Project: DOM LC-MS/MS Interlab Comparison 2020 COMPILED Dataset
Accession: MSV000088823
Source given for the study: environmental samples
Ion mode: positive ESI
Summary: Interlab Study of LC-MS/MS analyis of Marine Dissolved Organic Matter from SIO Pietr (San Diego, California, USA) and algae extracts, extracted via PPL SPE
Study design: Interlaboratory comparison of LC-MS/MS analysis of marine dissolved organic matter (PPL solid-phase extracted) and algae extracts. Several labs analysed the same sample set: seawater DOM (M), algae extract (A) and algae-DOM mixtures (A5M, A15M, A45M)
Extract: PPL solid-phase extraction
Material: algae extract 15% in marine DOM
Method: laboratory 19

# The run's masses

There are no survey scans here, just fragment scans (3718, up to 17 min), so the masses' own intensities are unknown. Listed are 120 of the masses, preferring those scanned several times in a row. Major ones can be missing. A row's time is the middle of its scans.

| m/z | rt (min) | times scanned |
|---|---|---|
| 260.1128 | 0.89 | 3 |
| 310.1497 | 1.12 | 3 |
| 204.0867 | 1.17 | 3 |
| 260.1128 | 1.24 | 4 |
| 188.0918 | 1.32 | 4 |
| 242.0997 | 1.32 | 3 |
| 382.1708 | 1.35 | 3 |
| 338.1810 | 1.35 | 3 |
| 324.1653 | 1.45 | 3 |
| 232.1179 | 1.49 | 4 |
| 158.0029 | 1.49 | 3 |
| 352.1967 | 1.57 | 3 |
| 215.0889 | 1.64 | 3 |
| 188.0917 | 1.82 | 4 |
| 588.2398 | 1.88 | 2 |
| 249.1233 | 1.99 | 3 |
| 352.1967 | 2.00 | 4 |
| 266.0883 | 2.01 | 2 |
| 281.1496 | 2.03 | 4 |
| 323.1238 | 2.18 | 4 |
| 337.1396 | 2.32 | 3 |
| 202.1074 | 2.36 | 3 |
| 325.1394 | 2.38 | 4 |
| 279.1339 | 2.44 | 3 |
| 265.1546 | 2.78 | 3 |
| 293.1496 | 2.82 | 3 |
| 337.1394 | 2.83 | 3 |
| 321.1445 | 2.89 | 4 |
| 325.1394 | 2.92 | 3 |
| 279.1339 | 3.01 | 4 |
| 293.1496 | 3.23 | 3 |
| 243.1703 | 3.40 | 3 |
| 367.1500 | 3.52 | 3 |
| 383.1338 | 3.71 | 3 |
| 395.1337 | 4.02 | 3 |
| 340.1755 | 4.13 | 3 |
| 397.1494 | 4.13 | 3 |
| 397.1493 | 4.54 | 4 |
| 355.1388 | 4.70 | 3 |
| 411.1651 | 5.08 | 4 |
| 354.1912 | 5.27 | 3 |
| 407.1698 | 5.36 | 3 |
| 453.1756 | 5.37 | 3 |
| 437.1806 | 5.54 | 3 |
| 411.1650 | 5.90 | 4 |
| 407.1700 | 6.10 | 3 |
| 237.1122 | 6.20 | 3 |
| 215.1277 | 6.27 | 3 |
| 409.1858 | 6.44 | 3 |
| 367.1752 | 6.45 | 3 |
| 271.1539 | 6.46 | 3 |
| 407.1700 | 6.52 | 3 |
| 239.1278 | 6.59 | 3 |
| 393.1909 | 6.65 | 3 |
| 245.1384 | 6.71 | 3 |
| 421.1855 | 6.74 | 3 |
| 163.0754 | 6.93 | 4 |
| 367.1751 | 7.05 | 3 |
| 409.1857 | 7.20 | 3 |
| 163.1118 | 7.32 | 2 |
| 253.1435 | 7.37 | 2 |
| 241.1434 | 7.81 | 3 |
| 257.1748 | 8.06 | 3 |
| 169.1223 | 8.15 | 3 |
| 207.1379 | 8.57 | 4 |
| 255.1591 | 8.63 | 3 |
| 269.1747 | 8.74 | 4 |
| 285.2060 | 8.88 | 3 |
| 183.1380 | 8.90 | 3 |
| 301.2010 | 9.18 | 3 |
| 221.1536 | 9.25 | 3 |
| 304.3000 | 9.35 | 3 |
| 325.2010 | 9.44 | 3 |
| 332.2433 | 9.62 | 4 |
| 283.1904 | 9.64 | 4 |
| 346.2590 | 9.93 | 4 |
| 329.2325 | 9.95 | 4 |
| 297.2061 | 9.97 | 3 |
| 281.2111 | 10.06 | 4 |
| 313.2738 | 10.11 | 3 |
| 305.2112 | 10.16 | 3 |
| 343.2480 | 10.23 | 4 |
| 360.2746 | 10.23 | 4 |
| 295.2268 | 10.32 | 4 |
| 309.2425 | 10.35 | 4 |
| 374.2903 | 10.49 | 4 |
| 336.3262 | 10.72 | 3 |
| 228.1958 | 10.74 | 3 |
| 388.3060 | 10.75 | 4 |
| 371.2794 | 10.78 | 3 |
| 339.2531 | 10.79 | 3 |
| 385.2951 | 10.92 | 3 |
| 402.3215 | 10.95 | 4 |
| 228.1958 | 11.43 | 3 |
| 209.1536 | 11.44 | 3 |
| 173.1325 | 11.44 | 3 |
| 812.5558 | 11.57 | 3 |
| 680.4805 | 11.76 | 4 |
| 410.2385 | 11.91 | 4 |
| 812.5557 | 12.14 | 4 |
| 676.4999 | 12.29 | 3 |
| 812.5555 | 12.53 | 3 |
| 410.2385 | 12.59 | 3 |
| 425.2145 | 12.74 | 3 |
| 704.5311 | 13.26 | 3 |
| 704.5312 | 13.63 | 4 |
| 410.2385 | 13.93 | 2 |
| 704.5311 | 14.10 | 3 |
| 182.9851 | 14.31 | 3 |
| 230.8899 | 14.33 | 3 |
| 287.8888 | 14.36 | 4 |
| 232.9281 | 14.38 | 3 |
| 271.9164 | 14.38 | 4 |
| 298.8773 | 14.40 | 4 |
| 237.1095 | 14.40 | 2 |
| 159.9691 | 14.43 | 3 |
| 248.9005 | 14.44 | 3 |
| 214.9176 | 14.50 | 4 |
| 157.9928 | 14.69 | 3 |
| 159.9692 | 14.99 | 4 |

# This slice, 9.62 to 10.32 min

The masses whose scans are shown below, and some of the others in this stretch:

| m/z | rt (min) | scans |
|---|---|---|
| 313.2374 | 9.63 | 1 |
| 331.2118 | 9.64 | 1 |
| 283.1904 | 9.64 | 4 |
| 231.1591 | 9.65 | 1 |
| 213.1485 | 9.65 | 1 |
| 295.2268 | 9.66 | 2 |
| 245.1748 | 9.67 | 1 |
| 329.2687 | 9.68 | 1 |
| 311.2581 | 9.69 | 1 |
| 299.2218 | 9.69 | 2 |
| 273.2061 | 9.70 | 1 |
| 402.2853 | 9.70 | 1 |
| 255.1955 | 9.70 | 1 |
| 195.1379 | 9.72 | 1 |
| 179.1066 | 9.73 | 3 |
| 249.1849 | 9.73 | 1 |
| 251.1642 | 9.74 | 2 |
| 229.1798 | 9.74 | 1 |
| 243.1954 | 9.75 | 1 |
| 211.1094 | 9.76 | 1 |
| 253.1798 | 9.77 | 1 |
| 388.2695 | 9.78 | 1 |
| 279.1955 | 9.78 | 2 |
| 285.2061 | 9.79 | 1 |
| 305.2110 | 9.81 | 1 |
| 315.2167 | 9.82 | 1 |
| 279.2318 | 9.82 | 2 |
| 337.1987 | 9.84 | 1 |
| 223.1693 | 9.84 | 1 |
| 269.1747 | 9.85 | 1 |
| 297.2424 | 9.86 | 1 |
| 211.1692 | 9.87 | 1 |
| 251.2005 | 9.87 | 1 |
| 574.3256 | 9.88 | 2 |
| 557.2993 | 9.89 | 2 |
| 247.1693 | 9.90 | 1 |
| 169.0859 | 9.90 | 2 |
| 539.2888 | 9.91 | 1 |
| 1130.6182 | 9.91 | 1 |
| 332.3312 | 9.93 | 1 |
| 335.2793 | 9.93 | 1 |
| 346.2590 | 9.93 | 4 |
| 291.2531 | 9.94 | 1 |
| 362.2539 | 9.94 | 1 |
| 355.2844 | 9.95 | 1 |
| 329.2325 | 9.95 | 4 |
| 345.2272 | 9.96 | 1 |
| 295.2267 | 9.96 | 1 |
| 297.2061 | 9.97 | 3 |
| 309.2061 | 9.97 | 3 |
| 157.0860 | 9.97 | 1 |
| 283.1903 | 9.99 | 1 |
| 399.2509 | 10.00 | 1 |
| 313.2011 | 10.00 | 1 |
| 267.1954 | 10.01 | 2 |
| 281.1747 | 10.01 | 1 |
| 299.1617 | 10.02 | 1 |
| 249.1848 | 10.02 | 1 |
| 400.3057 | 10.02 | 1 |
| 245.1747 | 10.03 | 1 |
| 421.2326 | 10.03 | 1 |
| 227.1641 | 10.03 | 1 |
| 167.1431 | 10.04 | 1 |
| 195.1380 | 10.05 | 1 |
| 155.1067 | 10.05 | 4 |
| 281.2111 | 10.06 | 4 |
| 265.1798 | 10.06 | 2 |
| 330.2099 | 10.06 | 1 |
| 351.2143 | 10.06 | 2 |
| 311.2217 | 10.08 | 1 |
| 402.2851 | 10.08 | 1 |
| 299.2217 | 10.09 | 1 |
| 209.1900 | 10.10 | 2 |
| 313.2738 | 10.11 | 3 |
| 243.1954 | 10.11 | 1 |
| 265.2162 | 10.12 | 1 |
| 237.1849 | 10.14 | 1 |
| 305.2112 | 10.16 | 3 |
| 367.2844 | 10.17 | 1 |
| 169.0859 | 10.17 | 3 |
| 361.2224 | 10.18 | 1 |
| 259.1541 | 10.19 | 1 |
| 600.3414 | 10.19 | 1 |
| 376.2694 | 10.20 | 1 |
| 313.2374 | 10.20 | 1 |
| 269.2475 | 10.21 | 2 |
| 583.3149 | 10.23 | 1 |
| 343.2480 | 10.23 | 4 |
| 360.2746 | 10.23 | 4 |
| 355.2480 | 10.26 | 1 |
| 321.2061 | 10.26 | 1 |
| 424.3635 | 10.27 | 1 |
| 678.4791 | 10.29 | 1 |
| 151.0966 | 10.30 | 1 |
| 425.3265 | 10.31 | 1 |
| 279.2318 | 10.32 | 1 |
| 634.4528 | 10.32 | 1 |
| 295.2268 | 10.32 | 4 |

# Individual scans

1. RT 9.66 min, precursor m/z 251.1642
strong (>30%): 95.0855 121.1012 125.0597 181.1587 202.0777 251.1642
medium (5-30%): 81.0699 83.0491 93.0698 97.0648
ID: Ion formula C15H23O3+; adduct and structure open. (p = 1.00).
Peak formulas, by exact mass:
81.0699 = C6H9+
83.0491 = C5H7O+
93.0698 = C7H9+
95.0855 = C7H11+
97.0648 = C6H9O+
125.0597 = C7H9O2+
181.1587 = C12H21O+
251.1642 = precursor

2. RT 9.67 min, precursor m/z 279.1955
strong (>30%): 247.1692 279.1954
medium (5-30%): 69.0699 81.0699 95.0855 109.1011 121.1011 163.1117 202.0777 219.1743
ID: Ion formula C17H27O3+; adduct and structure open. (p = 1.00).
Peak formulas, by exact mass:
69.0699 = C5H9+
81.0699 = C6H9+
95.0855 = C7H11+
109.1011 = C8H13+
163.1117 = C11H15O+
219.1743 = C15H23O+
247.1692 = C16H23O2+
279.1954 = precursor

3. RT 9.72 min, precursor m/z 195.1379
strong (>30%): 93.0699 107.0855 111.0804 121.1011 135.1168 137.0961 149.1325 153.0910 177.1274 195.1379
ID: Ion formula C12H19O2+; adduct and structure open. (p = 1.00).
Peak formulas, by exact mass:
93.0699 = C7H9+
107.0855 = C8H11+
111.0804 = C7H11O+
135.1168 = C10H15+
137.0961 = C9H13O+
149.1325 = C11H17+
153.0910 = C9H13O2+
177.1274 = C12H17O+
195.1379 = precursor

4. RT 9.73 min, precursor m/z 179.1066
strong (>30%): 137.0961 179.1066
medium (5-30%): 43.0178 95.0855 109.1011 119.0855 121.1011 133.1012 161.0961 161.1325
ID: Ion formula C11H15O2+; adduct and structure open. (p = 1.00). Class: Organooxygen compounds.
Peak formulas, by exact mass:
43.0178 = C2H3O+
95.0855 = C7H11+
109.1011 = C8H13+
119.0855 = C9H11+
133.1012 = C10H13+
137.0961 = C9H13O+
161.0961 = C11H13O+
179.1066 = precursor

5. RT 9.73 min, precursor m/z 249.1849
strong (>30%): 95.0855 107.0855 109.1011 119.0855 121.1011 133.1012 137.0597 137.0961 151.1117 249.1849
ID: Ion formula C16H25O2+; adduct and structure open. May be an in-source fragment. (p = 1.00).
Peak formulas, by exact mass:
95.0855 = C7H11+
107.0855 = C8H11+
109.1011 = C8H13+
119.0855 = C9H11+
133.1012 = C10H13+
137.0597 = C8H9O2+
137.0961 = C9H13O+
151.1117 = C10H15O+
249.1849 = precursor

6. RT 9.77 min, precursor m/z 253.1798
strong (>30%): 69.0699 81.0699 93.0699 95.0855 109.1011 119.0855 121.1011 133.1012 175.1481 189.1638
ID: Ion formula C15H25O3+; adduct and structure open. (p = 1.00).
Peak formulas, by exact mass:
69.0699 = C5H9+
81.0699 = C6H9+
93.0699 = C7H9+
95.0855 = C7H11+
109.1011 = C8H13+
119.0855 = C9H11+
133.1012 = C10H13+
175.1481 = C13H19+
189.1638 = C14H21+

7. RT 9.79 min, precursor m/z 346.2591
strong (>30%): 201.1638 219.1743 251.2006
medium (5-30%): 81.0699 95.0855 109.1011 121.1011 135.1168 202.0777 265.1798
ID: Ion formula C18H36NO5+; adduct and structure open. (p = 1.00).
Peak formulas, by exact mass:
81.0699 = C6H9+
95.0855 = C7H11+
109.1011 = C8H13+
135.1168 = C10H15+
201.1638 = C15H21+
219.1743 = C15H23O+
251.2006 = C16H27O2+
265.1798 = C16H25O3+

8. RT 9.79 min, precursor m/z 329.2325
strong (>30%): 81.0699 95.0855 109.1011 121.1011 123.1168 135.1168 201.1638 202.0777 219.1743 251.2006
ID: C18H33O5+; most likely C18H32O5 as [M+H]+. No structure assigned. (p = 0.90).
Peak formulas, by exact mass:
81.0699 = C6H9+
95.0855 = C7H11+
109.1011 = C8H13+
123.1168 = C9H15+
135.1168 = C10H15+
201.1638 = C15H21+
219.1743 = C15H23O+
251.2006 = C16H27O2+

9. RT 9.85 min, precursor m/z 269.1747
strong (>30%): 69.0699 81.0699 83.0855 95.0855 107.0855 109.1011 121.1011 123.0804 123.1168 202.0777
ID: Ion formula C15H25O4+; adduct and structure open. (p = 0.99).
Peak formulas, by exact mass:
69.0699 = C5H9+
81.0699 = C6H9+
83.0855 = C6H11+
95.0855 = C7H11+
107.0855 = C8H11+
109.1011 = C8H13+
123.1168 = C9H15+

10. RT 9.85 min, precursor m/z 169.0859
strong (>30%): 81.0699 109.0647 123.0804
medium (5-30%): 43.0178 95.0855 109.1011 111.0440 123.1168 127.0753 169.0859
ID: C9H13O3+; most likely C9H12O3 as [M+H]+. No structure assigned. (p = 0.83).
Peak formulas, by exact mass:
43.0178 = C2H3O+
81.0699 = C6H9+
95.0855 = C7H11+
109.0647 = C7H9O+
111.0440 = C6H7O2+
127.0753 = C7H11O2+
169.0859 = precursor
Possible structures for C9H12O3 [M+H]+ (probability):
27% 3-methyl-2-(3-oxobutyl)-2H-furan-5-one, CC(=O)CCC1OC(=O)C=C1C
14% 3,5-dimethyl-5-(2-oxopropyl)furan-2-one, CC(=O)CC1(C)C=C(C)C(=O)O1
5% CC(=O)CCC1=C(C)COC1=O (in silico)
54% not listed

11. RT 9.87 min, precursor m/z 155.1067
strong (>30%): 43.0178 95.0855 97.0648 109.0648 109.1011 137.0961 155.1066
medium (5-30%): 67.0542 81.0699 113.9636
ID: C9H15O2+; most likely C9H14O2 as [M+H]+. No structure assigned. (p = 0.90).
Peak formulas, by exact mass:
43.0178 = C2H3O+
67.0542 = C5H7+
81.0699 = C6H9+
95.0855 = C7H11+
97.0648 = C6H9O+
109.0648 = C7H9O+
109.1011 = C8H13+
137.0961 = C9H13O+
155.1066 = precursor

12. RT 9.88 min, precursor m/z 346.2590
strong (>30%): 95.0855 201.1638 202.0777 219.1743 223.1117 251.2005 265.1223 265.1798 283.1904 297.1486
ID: Elutes with scan 8, and the two masses fit one molecule, C18H32O5, as [M+H]+ there and [M+NH4]+ here. The ion is then C18H36NO5+.
Peak formulas, by exact mass:
95.0855 = C7H11+
201.1638 = C15H21+
219.1743 = C15H23O+
251.2005 = C16H27O2+
265.1798 = C16H25O3+
283.1904 = C16H27O4+

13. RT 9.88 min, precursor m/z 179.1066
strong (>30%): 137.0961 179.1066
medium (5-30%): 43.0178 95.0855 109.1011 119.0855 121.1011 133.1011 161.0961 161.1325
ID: Ion formula C11H15O2+; adduct and structure open. (p = 1.00). Class: Organooxygen compounds.
Peak formulas, by exact mass:
43.0178 = C2H3O+
95.0855 = C7H11+
109.1011 = C8H13+
119.0855 = C9H11+
133.1011 = C10H13+
137.0961 = C9H13O+
161.0961 = C11H13O+
179.1066 = precursor

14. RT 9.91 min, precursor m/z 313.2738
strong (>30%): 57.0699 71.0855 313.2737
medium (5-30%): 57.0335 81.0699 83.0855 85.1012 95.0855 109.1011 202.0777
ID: Ion formula C19H37O3+; adduct and structure open. (p = 1.00). Class: Glycerolipids.
Peak formulas, by exact mass:
57.0335 = C3H5O+
57.0699 = C4H9+
71.0855 = C5H11+
81.0699 = C6H9+
83.0855 = C6H11+
85.1012 = C6H13+
95.0855 = C7H11+
109.1011 = C8H13+
313.2737 = precursor

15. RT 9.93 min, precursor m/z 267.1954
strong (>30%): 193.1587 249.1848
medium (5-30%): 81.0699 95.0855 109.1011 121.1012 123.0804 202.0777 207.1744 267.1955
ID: Ion formula C16H27O3+; adduct and structure open. (p = 1.00).
Peak formulas, by exact mass:
81.0699 = C6H9+
95.0855 = C7H11+
109.1011 = C8H13+
193.1587 = C13H21O+
207.1744 = C14H23O+
249.1848 = C16H25O2+
267.1955 = precursor
Possible structures for C16H26O3 [M+H]+ (probability):
8% COC(=O)C=C(C)CCC=C(C)CCC1OC1(C)C
92% not listed

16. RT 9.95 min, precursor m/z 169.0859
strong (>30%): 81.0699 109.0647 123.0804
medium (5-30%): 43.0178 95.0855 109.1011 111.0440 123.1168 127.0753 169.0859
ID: C9H13O3+; most likely C9H12O3 as [M+H]+. No structure assigned. (p = 0.83).
Peak formulas, by exact mass:
43.0178 = C2H3O+
81.0699 = C6H9+
95.0855 = C7H11+
109.0647 = C7H9O+
111.0440 = C6H7O2+
127.0753 = C7H11O2+
169.0859 = precursor
Possible structures for C9H12O3 [M+H]+ (probability):
27% 3-methyl-2-(3-oxobutyl)-2H-furan-5-one, CC(=O)CCC1OC(=O)C=C1C
14% 3,5-dimethyl-5-(2-oxopropyl)furan-2-one, CC(=O)CC1(C)C=C(C)C(=O)O1
5% CC(=O)CCC1=C(C)COC1=O (in silico)
54% not listed

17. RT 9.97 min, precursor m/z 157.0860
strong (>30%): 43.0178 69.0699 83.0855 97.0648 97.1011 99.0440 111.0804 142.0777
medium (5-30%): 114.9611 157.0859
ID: Ion formula C8H13O3+; adduct and structure open. (p = 1.00).
Peak formulas, by exact mass:
43.0178 = C2H3O+
69.0699 = C5H9+
83.0855 = C6H11+
97.0648 = C6H9O+
99.0440 = C5H7O2+
111.0804 = C7H11O+
157.0859 = precursor

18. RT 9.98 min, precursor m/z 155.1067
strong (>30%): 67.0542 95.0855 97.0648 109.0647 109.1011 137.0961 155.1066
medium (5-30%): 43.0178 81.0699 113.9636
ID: Ion formula C9H15O2+; adduct and structure open. (p = 1.00).
Peak formulas, by exact mass:
43.0178 = C2H3O+
67.0542 = C5H7+
81.0699 = C6H9+
95.0855 = C7H11+
97.0648 = C6H9O+
109.0647 = C7H9O+
109.1011 = C8H13+
137.0961 = C9H13O+
155.1066 = precursor

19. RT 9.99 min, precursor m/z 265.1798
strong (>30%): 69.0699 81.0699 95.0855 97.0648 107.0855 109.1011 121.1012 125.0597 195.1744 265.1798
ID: Level 3: related to the [M+H]+ ion of 4,4a-Dimethyl-6-prop-1-en-2-yl-1,3,4,5,6,7-hexahydronaphthalen-2-one, C=C(C)C1CC=C2CC(=O)CC(C)C2(C)C1, with +CH2O2 (+46.0055 Da). Formula C16H24O3, [M+H]+. Treat the relationship as a lead only.
Peak formulas, by exact mass:
69.0699 = C5H9+
81.0699 = C6H9+
95.0855 = C7H11+
97.0648 = C6H9O+
107.0855 = C8H11+
109.1011 = C8H13+
125.0597 = C7H9O2+
265.1798 = precursor

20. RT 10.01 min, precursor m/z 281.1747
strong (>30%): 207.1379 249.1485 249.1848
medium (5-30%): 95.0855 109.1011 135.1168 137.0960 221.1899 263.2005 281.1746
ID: C16H25O4+; most likely C16H24O4 as [M+H]+. No structure assigned. (p = 0.98).
Peak formulas, by exact mass:
95.0855 = C7H11+
109.1011 = C8H13+
135.1168 = C10H15+
137.0960 = C9H13O+
207.1379 = C13H19O2+
249.1485 = C15H21O3+
281.1746 = precursor

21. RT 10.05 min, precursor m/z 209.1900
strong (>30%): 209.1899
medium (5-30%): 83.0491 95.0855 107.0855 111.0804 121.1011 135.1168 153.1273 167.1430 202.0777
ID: Ion formula C14H25O+; adduct and structure open. (p = 1.00).
Peak formulas, by exact mass:
83.0491 = C5H7O+
95.0855 = C7H11+
107.0855 = C8H11+
111.0804 = C7H11O+
135.1168 = C10H15+
153.1273 = C10H17O+
167.1430 = C11H19O+
209.1899 = precursor

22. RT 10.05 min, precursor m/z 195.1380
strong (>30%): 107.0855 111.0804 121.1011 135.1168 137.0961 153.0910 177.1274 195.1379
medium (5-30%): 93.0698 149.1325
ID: Ion formula C12H19O2+; adduct and structure open. (p = 1.00).
Peak formulas, by exact mass:
93.0698 = C7H9+
107.0855 = C8H11+
111.0804 = C7H11O+
135.1168 = C10H15+
137.0961 = C9H13O+
149.1325 = C11H17+
153.0910 = C9H13O2+
177.1274 = C12H17O+
195.1379 = precursor

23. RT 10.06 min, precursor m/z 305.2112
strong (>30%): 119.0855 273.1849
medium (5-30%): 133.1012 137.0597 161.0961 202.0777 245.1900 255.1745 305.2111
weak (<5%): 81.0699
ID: Ion formula C19H29O3+; adduct and structure open. (p = 1.00).
Peak formulas, by exact mass:
81.0699 = C6H9+
119.0855 = C9H11+
133.1012 = C10H13+
137.0597 = C8H9O2+
161.0961 = C11H13O+
245.1900 = C17H25O+
255.1745 = C18H23O+
273.1849 = C18H25O2+
305.2111 = precursor
Possible structures for C19H28O3 [M+H]+ (probability):
21% CCC=CC=C1C(=O)C=CC1CCCCCCCC(=O)OC
79% not listed

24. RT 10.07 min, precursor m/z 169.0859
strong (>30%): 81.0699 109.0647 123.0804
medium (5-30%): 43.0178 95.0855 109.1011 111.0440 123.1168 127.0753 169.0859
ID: Ion formula C9H13O3+; adduct and structure open. (p = 1.00).
Peak formulas, by exact mass:
43.0178 = C2H3O+
81.0699 = C6H9+
95.0855 = C7H11+
109.0647 = C7H9O+
111.0440 = C6H7O2+
127.0753 = C7H11O2+
169.0859 = precursor

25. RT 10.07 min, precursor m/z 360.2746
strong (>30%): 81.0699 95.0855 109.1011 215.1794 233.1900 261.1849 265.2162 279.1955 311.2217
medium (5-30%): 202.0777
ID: C19H38NO5+; most likely C19H34O5 as [M+NH4]+. No structure assigned. (p = 0.98).
Peak formulas, by exact mass:
81.0699 = C6H9+
95.0855 = C7H11+
109.1011 = C8H13+
215.1794 = C16H23+
233.1900 = C16H25O+
261.1849 = C17H25O2+
265.2162 = C17H29O2+
279.1955 = C17H27O3+
311.2217 = C18H31O4+

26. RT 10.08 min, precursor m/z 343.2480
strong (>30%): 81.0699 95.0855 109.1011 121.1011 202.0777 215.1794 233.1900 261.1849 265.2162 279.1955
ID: Appears at about the same time as scan 25, and the two masses fit one molecule, C19H34O5, as [M+NH4]+ there and [M+H]+ here. The ion is then C19H35O5+.
Peak formulas, by exact mass:
81.0699 = C6H9+
95.0855 = C7H11+
109.1011 = C8H13+
215.1794 = C16H23+
233.1900 = C16H25O+
261.1849 = C17H25O2+
265.2162 = C17H29O2+
279.1955 = C17H27O3+

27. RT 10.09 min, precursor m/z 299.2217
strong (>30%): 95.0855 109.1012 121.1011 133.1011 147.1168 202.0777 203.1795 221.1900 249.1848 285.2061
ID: Tentatively the lipid FA 16:2;O2 methyl ester (C17H30O4, [M+H]+). (p = 0.54).
Peak formulas, by exact mass:
95.0855 = C7H11+
109.1012 = C8H13+
133.1011 = C10H13+
147.1168 = C11H15+
203.1795 = C15H23+
221.1900 = C15H25O+
249.1848 = C16H25O2+
285.2061 = C16H29O4+

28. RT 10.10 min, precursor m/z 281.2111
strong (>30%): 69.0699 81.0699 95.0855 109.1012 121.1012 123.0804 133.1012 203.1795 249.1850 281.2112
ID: Elutes with scan 27, and the two masses fit one molecule, C17H30O4, as [M+H]+ there and [M+H-H2O]+ here. The ion is then C17H29O3+.
Peak formulas, by exact mass:
69.0699 = C5H9+
81.0699 = C6H9+
95.0855 = C7H11+
109.1012 = C8H13+
133.1012 = C10H13+
203.1795 = C15H23+
281.2112 = precursor

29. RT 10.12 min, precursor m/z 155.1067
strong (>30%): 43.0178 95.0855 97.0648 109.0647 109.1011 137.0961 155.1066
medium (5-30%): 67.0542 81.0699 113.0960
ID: Ion formula C9H15O2+; adduct and structure open. (p = 1.00).
Peak formulas, by exact mass:
43.0178 = C2H3O+
67.0542 = C5H7+
81.0699 = C6H9+
95.0855 = C7H11+
97.0648 = C6H9O+
109.0647 = C7H9O+
109.1011 = C8H13+
113.0960 = C7H13O+
137.0961 = C9H13O+
155.1066 = precursor

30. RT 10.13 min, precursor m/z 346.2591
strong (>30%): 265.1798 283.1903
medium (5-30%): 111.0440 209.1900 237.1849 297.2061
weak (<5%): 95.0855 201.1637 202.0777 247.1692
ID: This mass peaks at the same time as that of scan 8, and the two masses fit one molecule, C18H32O5, as [M+H]+ there and [M+NH4]+ here. That would make the ion C18H36NO5+.
Peak formulas, by exact mass:
95.0855 = C7H11+
111.0440 = C6H7O2+
209.1900 = C14H25O+
237.1849 = C15H25O2+
247.1692 = C16H23O2+
265.1798 = C16H25O3+
283.1903 = C16H27O4+
297.2061 = C17H29O4+

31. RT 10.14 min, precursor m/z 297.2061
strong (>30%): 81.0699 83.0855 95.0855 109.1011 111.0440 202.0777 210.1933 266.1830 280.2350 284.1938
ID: C17H29O4+; most likely C17H28O4 as [M+H]+. No structure assigned. (p = 0.80).
Peak formulas, by exact mass:
81.0699 = C6H9+
83.0855 = C6H11+
95.0855 = C7H11+
109.1011 = C8H13+
111.0440 = C6H7O2+

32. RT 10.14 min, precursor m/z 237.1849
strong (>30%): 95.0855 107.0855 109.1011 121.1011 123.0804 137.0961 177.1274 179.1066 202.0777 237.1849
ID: Ion formula C15H25O2+; adduct and structure open. (p = 1.00). Class: Prenol lipids.
Peak formulas, by exact mass:
95.0855 = C7H11+
107.0855 = C8H11+
109.1011 = C8H13+
137.0961 = C9H13O+
177.1274 = C12H17O+
179.1066 = C11H15O2+
237.1849 = precursor

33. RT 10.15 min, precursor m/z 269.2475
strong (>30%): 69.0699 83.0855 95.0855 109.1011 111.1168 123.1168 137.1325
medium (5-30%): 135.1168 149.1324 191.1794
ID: C17H33O2+; most likely C17H32O2 as [M+H]+. No structure assigned. (p = 0.86).
Peak formulas, by exact mass:
69.0699 = C5H9+
83.0855 = C6H11+
95.0855 = C7H11+
109.1011 = C8H13+
111.1168 = C8H15+
123.1168 = C9H15+
135.1168 = C10H15+
137.1325 = C10H17+
191.1794 = C14H23+
Possible structures for C17H32O2 [M+H]+ (probability):
16% CC(O)CC1C(C)(O)CCC2C(C)(C)CCCC21C
84% not listed

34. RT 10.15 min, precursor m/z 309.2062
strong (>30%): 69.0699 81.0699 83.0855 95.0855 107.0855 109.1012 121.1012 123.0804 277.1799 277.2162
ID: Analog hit: FA 18:3;O | [M+H]+ | delta +13.9793 | +O -H2. Ion C18H29O4+, neutral C18H28O4. The scaffold is a hypothesis.
Peak formulas, by exact mass:
69.0699 = C5H9+
81.0699 = C6H9+
83.0855 = C6H11+
95.0855 = C7H11+
107.0855 = C8H11+
109.1012 = C8H13+

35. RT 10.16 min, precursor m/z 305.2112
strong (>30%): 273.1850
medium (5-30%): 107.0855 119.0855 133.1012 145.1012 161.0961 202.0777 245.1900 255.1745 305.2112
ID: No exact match. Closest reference: Butaprost, CCCC1(C(O)CC=CC2C(O)CC(=O)C2CCCCCCC(=O)OC)CCC1 ([M+H-2H2O]+ 373.2737), shifted by -68.0626 (-C5H8). Ion formula C19H29O3+. Treat the relationship as a lead only.
Peak formulas, by exact mass:
107.0855 = C8H11+
119.0855 = C9H11+
133.1012 = C10H13+
145.1012 = C11H13+
161.0961 = C11H13O+
245.1900 = C17H25O+
255.1745 = C18H23O+
273.1850 = C18H25O2+
305.2112 = precursor

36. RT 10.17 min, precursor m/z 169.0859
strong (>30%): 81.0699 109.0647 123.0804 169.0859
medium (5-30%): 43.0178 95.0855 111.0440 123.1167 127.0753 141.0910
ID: C9H13O3+; most likely C9H12O3 as [M+H]+. No structure assigned. (p = 0.83).
Peak formulas, by exact mass:
43.0178 = C2H3O+
81.0699 = C6H9+
95.0855 = C7H11+
109.0647 = C7H9O+
111.0440 = C6H7O2+
127.0753 = C7H11O2+
141.0910 = C8H13O2+
169.0859 = precursor
Possible structures for C9H12O3 [M+H]+ (probability):
27% 3-methyl-2-(3-oxobutyl)-2H-furan-5-one, CC(=O)CCC1OC(=O)C=C1C
14% 3,5-dimethyl-5-(2-oxopropyl)furan-2-one, CC(=O)CC1(C)C=C(C)C(=O)O1
5% CC(=O)CCC1=C(C)COC1=O (in silico)
54% not listed

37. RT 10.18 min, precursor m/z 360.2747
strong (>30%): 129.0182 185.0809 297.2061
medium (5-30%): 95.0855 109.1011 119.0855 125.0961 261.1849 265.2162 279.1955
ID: C19H38NO5+; most likely C19H34O5 as [M+NH4]+. No structure assigned. (p = 0.93).
Peak formulas, by exact mass:
95.0855 = C7H11+
109.1011 = C8H13+
119.0855 = C9H11+
125.0961 = C8H13O+
129.0182 = C5H5O4+
185.0809 = C9H13O4+
261.1849 = C17H25O2+
265.2162 = C17H29O2+
279.1955 = C17H27O3+
297.2061 = C17H29O4+

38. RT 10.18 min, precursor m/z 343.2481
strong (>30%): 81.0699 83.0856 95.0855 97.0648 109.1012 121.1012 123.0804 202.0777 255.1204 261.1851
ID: Appears at about the same time as scan 25, and the two masses fit one molecule, C19H34O5, as [M+NH4]+ there and [M+H]+ here. That would make the ion C19H35O5+.
Peak formulas, by exact mass:
81.0699 = C6H9+
83.0856 = C6H11+
95.0855 = C7H11+
97.0648 = C6H9O+
109.1012 = C8H13+
261.1851 = C17H25O2+

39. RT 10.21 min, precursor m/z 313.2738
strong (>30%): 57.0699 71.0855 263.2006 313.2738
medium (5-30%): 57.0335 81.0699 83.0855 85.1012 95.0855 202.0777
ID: Probably MG 16:0, C19H38O4, as [M+H-H2O]+. (p = 0.81).
Peak formulas, by exact mass:
57.0335 = C3H5O+
57.0699 = C4H9+
71.0855 = C5H11+
81.0699 = C6H9+
83.0855 = C6H11+
85.1012 = C6H13+
95.0855 = C7H11+
313.2738 = precursor

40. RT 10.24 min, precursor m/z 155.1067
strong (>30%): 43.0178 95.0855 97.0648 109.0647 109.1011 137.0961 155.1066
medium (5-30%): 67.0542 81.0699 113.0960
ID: Ion formula C9H15O2+; adduct and structure open. (p = 1.00).
Peak formulas, by exact mass:
43.0178 = C2H3O+
67.0542 = C5H7+
81.0699 = C6H9+
95.0855 = C7H11+
97.0648 = C6H9O+
109.0647 = C7H9O+
109.1011 = C8H13+
113.0960 = C7H13O+
137.0961 = C9H13O+
155.1066 = precursor

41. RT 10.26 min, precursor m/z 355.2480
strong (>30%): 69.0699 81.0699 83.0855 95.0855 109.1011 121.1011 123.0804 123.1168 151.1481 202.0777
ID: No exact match. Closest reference: MG 16:1 ([M+H-H2O]+ 311.2581), shifted by +43.9898 (+CO2). Ion formula C20H35O5+. The formula is firmer than the structure.
Peak formulas, by exact mass:
69.0699 = C5H9+
81.0699 = C6H9+
83.0855 = C6H11+
95.0855 = C7H11+
109.1011 = C8H13+
123.1168 = C9H15+
151.1481 = C11H19+

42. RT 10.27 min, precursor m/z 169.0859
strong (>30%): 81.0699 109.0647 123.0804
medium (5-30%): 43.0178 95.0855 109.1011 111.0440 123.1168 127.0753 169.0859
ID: C9H13O3+; most likely C9H12O3 as [M+H]+. No structure assigned. (p = 0.83).
Peak formulas, by exact mass:
43.0178 = C2H3O+
81.0699 = C6H9+
95.0855 = C7H11+
109.0647 = C7H9O+
111.0440 = C6H7O2+
127.0753 = C7H11O2+
169.0859 = precursor
Possible structures for C9H12O3 [M+H]+ (probability):
27% 3-methyl-2-(3-oxobutyl)-2H-furan-5-one, CC(=O)CCC1OC(=O)C=C1C
14% 3,5-dimethyl-5-(2-oxopropyl)furan-2-one, CC(=O)CC1(C)C=C(C)C(=O)O1
5% CC(=O)CCC1=C(C)COC1=O (in silico)
54% not listed

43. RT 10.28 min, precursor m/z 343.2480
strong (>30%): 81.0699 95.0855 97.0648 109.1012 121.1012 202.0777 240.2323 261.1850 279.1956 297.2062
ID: This mass peaks at the same time as that of scan 25, and together they fit one molecule, C19H34O5, as [M+NH4]+ there and [M+H]+ here. That would make the ion C19H35O5+.
Peak formulas, by exact mass:
81.0699 = C6H9+
95.0855 = C7H11+
97.0648 = C6H9O+
109.1012 = C8H13+
261.1850 = C17H25O2+
279.1956 = C17H27O3+
297.2062 = C17H29O4+

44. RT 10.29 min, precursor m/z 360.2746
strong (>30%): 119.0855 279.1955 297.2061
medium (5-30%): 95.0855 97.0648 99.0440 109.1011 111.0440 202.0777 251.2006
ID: C19H38NO5+; most likely C19H34O5 as [M+NH4]+. No structure assigned. (p = 0.89).
Peak formulas, by exact mass:
95.0855 = C7H11+
97.0648 = C6H9O+
99.0440 = C5H7O2+
109.1011 = C8H13+
111.0440 = C6H7O2+
119.0855 = C9H11+
251.2006 = C16H27O2+
279.1955 = C17H27O3+
297.2061 = C17H29O4+

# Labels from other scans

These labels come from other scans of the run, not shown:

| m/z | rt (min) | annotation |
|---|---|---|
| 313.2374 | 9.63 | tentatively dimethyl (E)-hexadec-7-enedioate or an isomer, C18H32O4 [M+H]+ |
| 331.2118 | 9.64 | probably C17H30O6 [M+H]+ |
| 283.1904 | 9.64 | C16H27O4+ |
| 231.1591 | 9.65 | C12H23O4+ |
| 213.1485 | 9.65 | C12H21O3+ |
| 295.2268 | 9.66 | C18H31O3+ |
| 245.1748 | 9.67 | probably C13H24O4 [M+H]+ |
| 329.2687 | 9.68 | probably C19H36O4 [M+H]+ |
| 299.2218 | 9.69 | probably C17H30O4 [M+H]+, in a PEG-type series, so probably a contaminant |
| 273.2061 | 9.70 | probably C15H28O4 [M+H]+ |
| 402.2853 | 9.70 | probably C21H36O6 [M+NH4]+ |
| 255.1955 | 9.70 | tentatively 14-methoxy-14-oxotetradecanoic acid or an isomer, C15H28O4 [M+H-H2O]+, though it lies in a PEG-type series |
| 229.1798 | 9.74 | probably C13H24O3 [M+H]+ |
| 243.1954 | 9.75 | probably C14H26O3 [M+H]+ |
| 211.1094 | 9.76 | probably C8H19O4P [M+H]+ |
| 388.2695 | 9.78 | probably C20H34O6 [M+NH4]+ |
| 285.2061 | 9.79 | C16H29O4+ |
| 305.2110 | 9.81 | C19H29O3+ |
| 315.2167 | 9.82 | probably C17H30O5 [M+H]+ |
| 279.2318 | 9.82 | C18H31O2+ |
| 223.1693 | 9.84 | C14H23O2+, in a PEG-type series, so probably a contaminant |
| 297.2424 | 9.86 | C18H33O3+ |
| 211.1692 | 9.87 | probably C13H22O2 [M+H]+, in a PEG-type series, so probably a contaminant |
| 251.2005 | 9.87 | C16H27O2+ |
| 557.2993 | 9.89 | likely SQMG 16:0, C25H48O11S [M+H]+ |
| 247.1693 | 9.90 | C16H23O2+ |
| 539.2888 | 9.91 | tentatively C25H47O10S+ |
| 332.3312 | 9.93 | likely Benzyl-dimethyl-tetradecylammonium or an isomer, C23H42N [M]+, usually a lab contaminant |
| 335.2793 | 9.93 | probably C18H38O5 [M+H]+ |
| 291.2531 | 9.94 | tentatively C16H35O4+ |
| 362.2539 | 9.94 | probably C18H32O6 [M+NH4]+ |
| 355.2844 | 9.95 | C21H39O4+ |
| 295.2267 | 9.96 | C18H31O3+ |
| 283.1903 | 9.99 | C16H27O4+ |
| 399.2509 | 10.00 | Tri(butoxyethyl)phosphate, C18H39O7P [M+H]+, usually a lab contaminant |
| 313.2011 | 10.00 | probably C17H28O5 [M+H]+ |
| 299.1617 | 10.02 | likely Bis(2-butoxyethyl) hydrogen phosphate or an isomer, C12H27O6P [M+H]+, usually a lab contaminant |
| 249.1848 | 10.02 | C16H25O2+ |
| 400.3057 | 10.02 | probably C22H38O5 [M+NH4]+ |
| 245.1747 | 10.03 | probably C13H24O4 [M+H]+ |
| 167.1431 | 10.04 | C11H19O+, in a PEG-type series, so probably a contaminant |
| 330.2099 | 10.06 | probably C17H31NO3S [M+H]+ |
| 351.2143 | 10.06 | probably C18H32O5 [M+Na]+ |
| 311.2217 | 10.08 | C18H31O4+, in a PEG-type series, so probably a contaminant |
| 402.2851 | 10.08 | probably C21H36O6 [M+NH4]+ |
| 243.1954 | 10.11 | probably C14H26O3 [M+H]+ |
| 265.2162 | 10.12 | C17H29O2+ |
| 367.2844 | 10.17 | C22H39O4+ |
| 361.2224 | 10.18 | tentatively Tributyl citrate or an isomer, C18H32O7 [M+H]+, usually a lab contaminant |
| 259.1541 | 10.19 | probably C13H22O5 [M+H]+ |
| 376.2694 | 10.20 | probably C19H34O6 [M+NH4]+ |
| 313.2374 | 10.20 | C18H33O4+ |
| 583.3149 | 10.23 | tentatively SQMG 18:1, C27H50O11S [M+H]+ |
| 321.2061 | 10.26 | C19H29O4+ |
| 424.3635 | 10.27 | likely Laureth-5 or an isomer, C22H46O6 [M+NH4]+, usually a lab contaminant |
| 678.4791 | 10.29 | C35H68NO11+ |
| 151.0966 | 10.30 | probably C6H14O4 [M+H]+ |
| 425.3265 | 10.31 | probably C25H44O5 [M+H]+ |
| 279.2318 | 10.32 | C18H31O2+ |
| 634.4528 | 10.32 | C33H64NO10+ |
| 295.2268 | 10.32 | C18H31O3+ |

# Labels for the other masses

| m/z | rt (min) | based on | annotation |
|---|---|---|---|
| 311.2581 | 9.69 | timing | probably [M+H-H2O]+ of the molecule that gives 329.2687 (C19H36O4) |
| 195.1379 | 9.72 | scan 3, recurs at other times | C12H19O2+ (perhaps background, or a peak's tail) |
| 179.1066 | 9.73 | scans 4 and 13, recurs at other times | C11H15O2+ (perhaps background, or a peak's tail) |
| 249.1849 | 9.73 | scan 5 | C16H25O2+ |
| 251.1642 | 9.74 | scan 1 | C15H23O3+ |
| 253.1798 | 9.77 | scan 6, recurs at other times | C15H25O3+ (perhaps background, or a peak's tail) |
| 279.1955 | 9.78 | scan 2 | C17H27O3+ |
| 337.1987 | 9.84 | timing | probably [M+Na]+ of the molecule that gives 315.2167 (C17H30O5) |
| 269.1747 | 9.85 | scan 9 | C15H25O4+ |
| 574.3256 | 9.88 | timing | probably [M+NH4]+ of the molecule that gives 557.2993 (likely SQMG 16:0) |
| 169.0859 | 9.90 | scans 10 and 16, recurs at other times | probably C9H12O3 [M+H]+ (perhaps background, or a peak's tail) |
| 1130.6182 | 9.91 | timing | probably [2M+NH4]+ of the molecule that gives 557.2993 (likely SQMG 16:0) |
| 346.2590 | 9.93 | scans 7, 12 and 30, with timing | probably [M+NH4]+ of the molecule that gives 329.2325 (C18H32O5) |
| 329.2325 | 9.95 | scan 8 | probably C18H32O5 [M+H]+ |
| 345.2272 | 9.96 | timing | probably [M+H]+ of the molecule that gives 362.2539 (C18H32O6) |
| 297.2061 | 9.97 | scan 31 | probably C17H28O4 [M+H]+ |
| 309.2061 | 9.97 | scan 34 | probably C18H28O4 [M+H]+ |
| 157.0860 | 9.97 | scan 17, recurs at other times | C8H13O3+ (perhaps background, or a peak's tail) |
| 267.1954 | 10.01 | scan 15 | C16H27O3+, in a PEG-type series, so probably a contaminant |
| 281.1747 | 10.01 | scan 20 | probably C16H24O4 [M+H]+ |
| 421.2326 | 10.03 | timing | probably [M+Na]+ of the molecule that gives 399.2509 (Tri(butoxyethyl)phosphate), usually a lab contaminant |
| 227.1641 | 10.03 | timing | probably [M+H-H2O]+ of the molecule that gives 245.1747 (C13H24O4) |
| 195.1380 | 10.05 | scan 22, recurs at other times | C12H19O2+ (perhaps background, or a peak's tail) |
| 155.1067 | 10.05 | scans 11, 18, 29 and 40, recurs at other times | probably C9H14O2 [M+H]+ (perhaps background, or a peak's tail) |
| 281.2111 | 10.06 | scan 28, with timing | probably [M+H-H2O]+ of the molecule that gives 299.2217 (tentatively FA 16:2;O2 methyl ester), though it lies in a PEG-type series |
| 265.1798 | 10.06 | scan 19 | probably C16H24O3 [M+H]+ |
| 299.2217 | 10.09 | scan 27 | tentatively FA 16:2;O2 methyl ester, C17H30O4 [M+H]+, though it lies in a PEG-type series |
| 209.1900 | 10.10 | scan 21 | C14H25O+ |
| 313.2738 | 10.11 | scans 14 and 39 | likely MG 16:0, C19H38O4 [M+H-H2O]+ |
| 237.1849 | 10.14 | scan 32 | C15H25O2+ |
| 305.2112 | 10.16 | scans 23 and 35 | C19H29O3+ |
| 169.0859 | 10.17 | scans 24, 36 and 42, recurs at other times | probably C9H12O3 [M+H]+ (perhaps background, or a peak's tail) |
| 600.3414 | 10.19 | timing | probably [M+NH4]+ of the molecule that gives 583.3149 (tentatively SQMG 18:1) |
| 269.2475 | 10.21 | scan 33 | probably C17H32O2 [M+H]+ |
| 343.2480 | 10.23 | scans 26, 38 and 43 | probably C19H34O5 [M+H]+, in a PEG-type series, so probably a contaminant |
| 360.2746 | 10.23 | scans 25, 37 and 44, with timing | probably [M+NH4]+ of the molecule that gives 343.2480 (C19H34O5), in a PEG-type series, so probably a contaminant |
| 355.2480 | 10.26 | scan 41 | C20H35O5+, in a PEG-type series, so probably a contaminant |

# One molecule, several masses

- At 9.68 min, 2 masses probably come from one molecule, C19H36O4: 329.2687 [M+H]+ and 311.2581 [M+H-H2O]+.
- At 9.82 min, 2 masses probably come from one molecule, C17H30O5: 315.2167 [M+H]+ and 337.1987 [M+Na]+.
- At 9.89 min, 3 masses probably come from one molecule, likely SQMG 16:0 (C25H48O11S): 557.2993 [M+H]+, 574.3256 [M+NH4]+ and 1130.6182 [2M+NH4]+.
- At 9.94 min, 2 masses probably come from one molecule, C18H32O6: 362.2539 [M+NH4]+ and 345.2272 [M+H]+.
- At 9.95 min, 2 masses probably come from one molecule, C18H32O5: 329.2325 [M+H]+ and 346.2590 [M+NH4]+.
- At 10.00 min, 2 masses probably come from one molecule, Tri(butoxyethyl)phosphate (C18H39O7P), usually a lab contaminant: 399.2509 [M+H]+ and 421.2326 [M+Na]+.
- At 10.03 min, 2 masses probably come from one molecule, C13H24O4: 245.1747 [M+H]+ and 227.1641 [M+H-H2O]+.
- At 10.09 min, 2 masses probably come from one molecule, tentatively FA 16:2;O2 methyl ester (C17H30O4), though it lies in a PEG-type series: 299.2217 [M+H]+ and 281.2111 [M+H-H2O]+.
- At 10.23 min, 2 masses probably come from one molecule, tentatively SQMG 18:1 (C27H50O11S): 583.3149 [M+H]+ and 600.3414 [M+NH4]+.
- At 10.23 min, 2 masses probably come from one molecule, C19H34O5, in a PEG-type series, so probably a contaminant: 343.2480 [M+H]+ and 360.2746 [M+NH4]+.